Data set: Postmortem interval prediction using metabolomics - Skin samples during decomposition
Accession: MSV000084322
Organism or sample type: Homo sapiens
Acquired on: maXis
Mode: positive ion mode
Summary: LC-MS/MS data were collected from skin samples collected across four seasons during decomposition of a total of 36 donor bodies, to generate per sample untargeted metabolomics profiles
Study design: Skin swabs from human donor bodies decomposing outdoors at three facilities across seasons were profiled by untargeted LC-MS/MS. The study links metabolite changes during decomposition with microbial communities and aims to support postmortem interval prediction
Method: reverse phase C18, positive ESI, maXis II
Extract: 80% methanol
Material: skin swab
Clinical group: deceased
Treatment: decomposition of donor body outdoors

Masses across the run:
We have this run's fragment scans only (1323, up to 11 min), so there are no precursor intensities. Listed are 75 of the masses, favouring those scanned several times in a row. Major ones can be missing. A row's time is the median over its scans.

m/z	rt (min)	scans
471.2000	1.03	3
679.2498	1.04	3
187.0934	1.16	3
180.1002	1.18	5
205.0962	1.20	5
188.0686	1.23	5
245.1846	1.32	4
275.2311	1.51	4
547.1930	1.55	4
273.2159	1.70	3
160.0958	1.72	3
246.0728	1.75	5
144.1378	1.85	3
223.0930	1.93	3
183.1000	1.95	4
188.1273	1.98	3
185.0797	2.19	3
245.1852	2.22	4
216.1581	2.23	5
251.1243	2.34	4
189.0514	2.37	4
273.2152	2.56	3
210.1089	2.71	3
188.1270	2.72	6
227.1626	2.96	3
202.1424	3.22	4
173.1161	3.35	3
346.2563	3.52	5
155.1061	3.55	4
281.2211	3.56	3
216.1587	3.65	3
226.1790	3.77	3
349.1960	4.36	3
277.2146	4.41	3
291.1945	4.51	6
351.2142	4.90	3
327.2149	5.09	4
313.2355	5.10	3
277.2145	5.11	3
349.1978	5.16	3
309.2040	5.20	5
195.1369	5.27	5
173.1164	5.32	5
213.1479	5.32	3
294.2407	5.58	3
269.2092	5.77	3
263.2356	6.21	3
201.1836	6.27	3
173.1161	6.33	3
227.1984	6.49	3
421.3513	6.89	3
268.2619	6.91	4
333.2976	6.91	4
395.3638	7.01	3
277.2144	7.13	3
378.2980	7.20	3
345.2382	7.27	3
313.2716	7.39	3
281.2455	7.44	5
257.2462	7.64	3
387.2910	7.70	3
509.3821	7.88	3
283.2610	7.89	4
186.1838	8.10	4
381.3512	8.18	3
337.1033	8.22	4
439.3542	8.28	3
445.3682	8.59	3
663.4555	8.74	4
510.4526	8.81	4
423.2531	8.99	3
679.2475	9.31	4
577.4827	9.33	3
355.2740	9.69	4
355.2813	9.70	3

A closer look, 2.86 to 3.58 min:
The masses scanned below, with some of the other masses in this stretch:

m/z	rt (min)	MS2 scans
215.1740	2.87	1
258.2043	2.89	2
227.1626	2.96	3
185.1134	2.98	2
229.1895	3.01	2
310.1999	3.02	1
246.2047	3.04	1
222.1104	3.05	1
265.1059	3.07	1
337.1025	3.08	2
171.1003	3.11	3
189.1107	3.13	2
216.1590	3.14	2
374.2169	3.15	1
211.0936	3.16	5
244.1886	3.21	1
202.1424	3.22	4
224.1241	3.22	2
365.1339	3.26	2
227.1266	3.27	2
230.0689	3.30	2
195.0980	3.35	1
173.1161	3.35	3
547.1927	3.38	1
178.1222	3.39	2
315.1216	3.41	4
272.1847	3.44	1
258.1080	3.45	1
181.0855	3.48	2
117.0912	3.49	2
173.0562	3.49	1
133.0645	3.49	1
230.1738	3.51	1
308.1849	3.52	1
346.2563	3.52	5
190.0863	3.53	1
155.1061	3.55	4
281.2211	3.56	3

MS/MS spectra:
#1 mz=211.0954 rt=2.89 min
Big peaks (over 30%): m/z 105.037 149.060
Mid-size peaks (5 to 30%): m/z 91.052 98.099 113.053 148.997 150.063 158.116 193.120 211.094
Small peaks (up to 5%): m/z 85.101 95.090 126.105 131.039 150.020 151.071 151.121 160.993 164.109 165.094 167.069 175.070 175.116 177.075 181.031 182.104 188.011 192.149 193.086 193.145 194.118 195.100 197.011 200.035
Likely formula C11H14O4 ([M+H]+, ion C11H15O4+). Estimated probability 0.79.
Structure candidates for C11H14O4 [M+H]+, most likely first: 2-(2-Hydroxyethoxy)ethyl benzoate, O=C(OCCOCCO)c1ccccc1, p=37%; not listed, p=63%
Assigned peaks: m/z 149.060 C9H9O2+ (C2H6O2 lost)

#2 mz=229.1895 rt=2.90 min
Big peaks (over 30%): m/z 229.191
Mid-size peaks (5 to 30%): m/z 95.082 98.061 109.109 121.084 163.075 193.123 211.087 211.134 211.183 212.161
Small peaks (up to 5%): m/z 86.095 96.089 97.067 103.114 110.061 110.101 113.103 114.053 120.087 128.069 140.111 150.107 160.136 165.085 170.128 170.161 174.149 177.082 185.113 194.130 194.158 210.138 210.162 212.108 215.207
By mass alone: 86.095 C5H12N+. No formula scored well. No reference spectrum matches.

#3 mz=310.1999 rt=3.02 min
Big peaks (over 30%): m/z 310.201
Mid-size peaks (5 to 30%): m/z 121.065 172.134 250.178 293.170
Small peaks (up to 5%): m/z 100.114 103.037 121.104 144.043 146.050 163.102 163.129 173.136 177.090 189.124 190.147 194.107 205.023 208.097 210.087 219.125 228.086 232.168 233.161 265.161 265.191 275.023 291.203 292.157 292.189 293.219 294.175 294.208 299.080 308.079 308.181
Composition C17H28NO4+; not identified further. Estimated probability 0.95.
Assigned peaks: m/z 100.114 C6H14N+; m/z 121.065 C8H9O+; m/z 144.043 C9H6NO+; m/z 172.134 C9H18NO2+; m/z 177.090 C11H13O2+; m/z 208.097 C11H14NO3+; m/z 232.168 C15H22NO+ (C2H6O3 lost); m/z 250.178 C15H24NO2+ (C2H4O2 lost); m/z 292.189 C17H26NO3+ (H2O lost); m/z 310.201 C17H28NO4+ (precursor)

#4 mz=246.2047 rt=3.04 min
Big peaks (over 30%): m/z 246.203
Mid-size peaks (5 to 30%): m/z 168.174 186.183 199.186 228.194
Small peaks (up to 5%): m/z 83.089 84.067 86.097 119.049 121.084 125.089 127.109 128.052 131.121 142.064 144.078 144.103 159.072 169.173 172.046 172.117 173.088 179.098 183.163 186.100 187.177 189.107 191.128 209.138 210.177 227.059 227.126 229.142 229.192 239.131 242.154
Losses from the precursor: H2O to 228.194, C2H4O2 to 186.183. Candidate ion formulas, none certain: C13H28NO3+ 0.89. If right, neutral C13H27NO3, [M+H]+. Under C13H28NO3+: fragments: 228.194 C13H26NO2+, 186.183 C11H24NO+, 168.174 C11H22N+, 144.103 C7H14NO2+, 86.097 C5H12N+. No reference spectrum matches.

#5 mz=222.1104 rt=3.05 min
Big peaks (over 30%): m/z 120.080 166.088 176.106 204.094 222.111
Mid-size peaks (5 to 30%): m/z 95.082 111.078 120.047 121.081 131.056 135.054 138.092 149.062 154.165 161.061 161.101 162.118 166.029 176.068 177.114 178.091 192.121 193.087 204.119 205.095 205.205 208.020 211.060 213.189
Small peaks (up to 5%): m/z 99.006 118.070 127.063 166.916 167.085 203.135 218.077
Likely formula C12H15NO3 ([M+H]+, ion C12H16NO3+). Estimated probability 0.80.
Structure candidates for C12H15NO3 [M+H]+, most likely first: 3-phenyl-2-(propanoylamino)propanoic acid, CCC(=O)NC(Cc1ccccc1)C(=O)O, p=10%; not listed, p=90%
Assigned peaks: m/z 99.006 C4H3O3+; m/z 120.080 C8H10N+; m/z 138.092 C8H12NO+ (C4H4O2 lost); m/z 161.061 C10H9O2+ (C2H7NO lost); m/z 166.088 C9H12NO2+ (C3H4O lost); m/z 176.106 C11H14NO+ (CH2O2 lost); m/z 193.087 C11H13O3+ (CH3N lost); m/z 222.111 C12H16NO3+ (precursor)

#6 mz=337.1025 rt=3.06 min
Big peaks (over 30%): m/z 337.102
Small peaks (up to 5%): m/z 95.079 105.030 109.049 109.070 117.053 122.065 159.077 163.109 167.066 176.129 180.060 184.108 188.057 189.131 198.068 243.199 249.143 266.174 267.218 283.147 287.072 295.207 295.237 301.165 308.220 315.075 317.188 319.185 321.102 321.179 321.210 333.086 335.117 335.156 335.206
Best ion formula, uncertain: C18H18NaO5+. This ion alone may not settle the call.

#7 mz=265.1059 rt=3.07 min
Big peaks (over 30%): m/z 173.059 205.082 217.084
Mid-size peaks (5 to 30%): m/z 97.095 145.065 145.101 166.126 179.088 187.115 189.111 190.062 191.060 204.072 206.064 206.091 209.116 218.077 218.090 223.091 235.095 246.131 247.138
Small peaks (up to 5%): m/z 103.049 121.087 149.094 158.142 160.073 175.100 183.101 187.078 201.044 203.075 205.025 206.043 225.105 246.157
Best ion formula, uncertain: C14H17O5+. This scan alone may not settle the call. Estimated probability 0.79.
Assigned peaks: m/z 145.065 C10H9O+; m/z 145.101 C11H13+; m/z 173.059 C11H9O2+ (C3H8O3 lost); m/z 183.101 C10H15O3+ (C4H2O2 lost); m/z 209.116 C12H17O3+ (C2O2 lost); m/z 217.084 C13H13O3+ (CH4O2 lost); m/z 235.095 C13H15O4+ (CH2O lost)

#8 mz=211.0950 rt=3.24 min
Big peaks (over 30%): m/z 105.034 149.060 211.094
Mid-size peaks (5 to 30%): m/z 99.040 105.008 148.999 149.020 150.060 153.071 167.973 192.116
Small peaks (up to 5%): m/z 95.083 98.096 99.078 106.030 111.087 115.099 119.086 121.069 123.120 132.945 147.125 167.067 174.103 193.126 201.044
[M+H]+ of C11H14O4, probably 2-(2-Hydroxyethoxy)ethyl benzoate, O=C(OCCOCCO)c1ccccc1. Estimated probability 0.74. Likely class: Benzene and substituted derivatives. This scan alone may not settle the call.
Structure candidates for C11H14O4 [M+H]+, most likely first: 2-(2-Hydroxyethoxy)ethyl benzoate, O=C(OCCOCCO)c1ccccc1, p=74%; not listed, p=26%
Assigned peaks: m/z 105.034 C7H5O+ benzoyl; m/z 149.060 C9H9O2+ (C2H6O2 lost); m/z 211.094 C11H15O4+ (precursor)

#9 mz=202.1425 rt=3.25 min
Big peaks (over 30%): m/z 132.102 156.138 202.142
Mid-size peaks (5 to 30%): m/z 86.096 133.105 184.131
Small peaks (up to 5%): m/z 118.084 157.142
Likely formula C10H19NO3 ([M+H]+, ion C10H20NO3+). Estimated probability 0.83.
Structure candidates for C10H19NO3 [M+H]+, most likely first: 3-methyl-2-(2-methylpropanoylamino)pentanoic acid, CCC(C)C(NC(=O)C(C)C)C(=O)O, p=6%; C4:0 N-Acyl Leucine, CCCC(=O)NC(CC(C)C)C(=O)O, p=4%; not listed, p=90%
Assigned peaks: m/z 86.096 C5H12N+; m/z 132.102 C6H14NO2+ (C4H6O lost); m/z 156.138 C9H18NO+ (CH2O2 lost); m/z 202.142 C10H20NO3+ (precursor)

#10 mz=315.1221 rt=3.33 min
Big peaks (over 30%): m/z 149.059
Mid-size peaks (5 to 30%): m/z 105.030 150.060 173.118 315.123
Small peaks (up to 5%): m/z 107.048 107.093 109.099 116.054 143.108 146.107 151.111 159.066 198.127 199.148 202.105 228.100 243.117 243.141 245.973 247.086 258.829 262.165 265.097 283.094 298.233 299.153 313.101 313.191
[M+H]+ of C18H18O5; probably Diethylene glycol dibenzoate, O=C(OCCOCCOC(=O)c1ccccc1)c1ccccc1 or a near isomer. Estimated probability 0.84.
Structure candidates for C18H18O5 [M+H]+, most likely first: Diethylene glycol dibenzoate, O=C(OCCOCCOC(=O)c1ccccc1)c1ccccc1, p=41%; not listed, p=59%
Assigned peaks: m/z 149.059 C9H9O2+; m/z 315.123 C18H19O5+ (precursor)

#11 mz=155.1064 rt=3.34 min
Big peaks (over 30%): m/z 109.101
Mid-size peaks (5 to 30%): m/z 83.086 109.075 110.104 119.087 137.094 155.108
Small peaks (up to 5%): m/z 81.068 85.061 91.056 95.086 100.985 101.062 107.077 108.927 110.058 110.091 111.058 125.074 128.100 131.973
Likely formula C9H14O2 ([M+H]+, ion C9H15O2+). This scan alone may not settle the call. Estimated probability 0.85.
Assigned peaks: m/z 81.068 C6H9+ (C3H6O2 lost); m/z 83.086 C6H11+ (C3H4O2 lost); m/z 109.101 C8H13+ (CH2O2 lost); m/z 119.087 C9H11+ (2 H2O lost); m/z 155.108 C9H15O2+ (precursor)

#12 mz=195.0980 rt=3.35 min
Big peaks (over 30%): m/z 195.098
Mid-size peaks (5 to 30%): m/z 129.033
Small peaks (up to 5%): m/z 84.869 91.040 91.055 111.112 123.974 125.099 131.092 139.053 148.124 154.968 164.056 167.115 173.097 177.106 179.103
Best ion formula, uncertain: C9H16NaO3+. This scan alone may not settle the call.

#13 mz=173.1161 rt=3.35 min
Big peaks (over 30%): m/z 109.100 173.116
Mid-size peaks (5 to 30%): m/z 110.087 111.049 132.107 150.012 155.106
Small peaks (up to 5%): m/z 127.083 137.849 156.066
Likely formula C9H16O3 ([M+H]+, ion C9H17O3+). This scan alone may not settle the call. Estimated probability 0.87.
Structure candidates for C9H16O3 [M+H]+, most likely first: Hexacyclonate, O=C(O)CC1(CO)CCCCC1, p=26%; not listed, p=74%
Assigned peaks: m/z 109.100 C8H13+ (CH2O2 + H2O lost); m/z 155.106 C9H15O2+ (H2O lost); m/z 173.116 C9H17O3+ (precursor)

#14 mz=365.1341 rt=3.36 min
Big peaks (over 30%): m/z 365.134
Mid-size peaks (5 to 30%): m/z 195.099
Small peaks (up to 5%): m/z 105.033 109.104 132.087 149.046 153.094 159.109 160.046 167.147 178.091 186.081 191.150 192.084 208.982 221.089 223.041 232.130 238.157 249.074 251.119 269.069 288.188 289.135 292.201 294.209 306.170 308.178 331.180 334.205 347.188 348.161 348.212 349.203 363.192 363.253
Composition C20H22NaO5+; not identified further. This ion alone may not settle the call.

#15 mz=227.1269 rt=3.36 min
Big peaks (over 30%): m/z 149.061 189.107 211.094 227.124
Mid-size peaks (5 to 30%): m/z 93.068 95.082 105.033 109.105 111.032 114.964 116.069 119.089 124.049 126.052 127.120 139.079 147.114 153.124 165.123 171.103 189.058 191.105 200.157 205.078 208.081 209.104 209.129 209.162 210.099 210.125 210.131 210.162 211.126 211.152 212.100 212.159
Best ion formula, uncertain: C12H19O4+. This scan alone may not settle the call. Some main peaks are unassigned, so the spectrum may be mixed.

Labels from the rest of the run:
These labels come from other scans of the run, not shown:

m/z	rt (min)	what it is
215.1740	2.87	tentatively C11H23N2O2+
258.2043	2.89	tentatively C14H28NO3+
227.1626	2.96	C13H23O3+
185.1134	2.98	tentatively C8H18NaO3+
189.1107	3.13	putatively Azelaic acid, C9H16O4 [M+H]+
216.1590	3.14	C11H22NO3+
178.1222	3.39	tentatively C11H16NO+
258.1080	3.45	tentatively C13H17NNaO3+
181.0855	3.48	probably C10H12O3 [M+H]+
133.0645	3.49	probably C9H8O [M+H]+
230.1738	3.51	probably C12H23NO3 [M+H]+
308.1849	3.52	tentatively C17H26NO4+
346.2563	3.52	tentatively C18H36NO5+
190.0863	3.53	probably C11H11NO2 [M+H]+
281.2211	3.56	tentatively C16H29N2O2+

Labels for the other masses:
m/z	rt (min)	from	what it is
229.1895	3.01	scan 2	unknown
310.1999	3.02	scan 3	C17H28NO4+
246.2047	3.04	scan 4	unknown
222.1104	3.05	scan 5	probably C12H15NO3 [M+H]+
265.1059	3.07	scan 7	tentatively C14H17O5+
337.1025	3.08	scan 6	tentatively C18H18NaO5+
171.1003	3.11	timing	probably [M+H-H2O]+ of the molecule that gives 189.1107 (putatively Azelaic acid)
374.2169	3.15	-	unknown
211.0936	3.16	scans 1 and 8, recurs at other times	likely 2-(2-Hydroxyethoxy)ethyl benzoate, C11H14O4 [M+H]+, usually a lab contaminant (perhaps background, or a peak's tail)
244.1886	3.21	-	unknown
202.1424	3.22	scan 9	probably C10H19NO3 [M+H]+
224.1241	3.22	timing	probably [M+Na]+ of the molecule that gives 202.1424 (C10H19NO3)
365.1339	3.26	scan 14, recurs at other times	probably C20H22NaO5+ (perhaps background, or a peak's tail)
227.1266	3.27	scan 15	tentatively C12H19O4+ (the spectrum may be mixed)
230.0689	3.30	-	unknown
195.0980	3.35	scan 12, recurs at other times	tentatively C9H16NaO3+ (perhaps background, or a peak's tail)
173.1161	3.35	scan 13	probably C9H16O3 [M+H]+
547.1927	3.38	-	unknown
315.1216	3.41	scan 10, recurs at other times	likely Diethylene glycol dibenzoate or an isomer, C18H18O5 [M+H]+, usually a lab contaminant (perhaps background, or a peak's tail)
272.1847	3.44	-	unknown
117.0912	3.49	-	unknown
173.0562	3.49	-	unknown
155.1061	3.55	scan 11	probably C9H14O2 [M+H]+

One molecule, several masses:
- At 3.13 min, 2 masses probably come from one molecule, putatively Azelaic acid (C9H16O4): 189.1107 [M+H]+ and 171.1003 [M+H-H2O]+.
- At 3.22 min, 2 masses probably come from one molecule, C10H19NO3: 202.1424 [M+H]+ and 224.1241 [M+Na]+.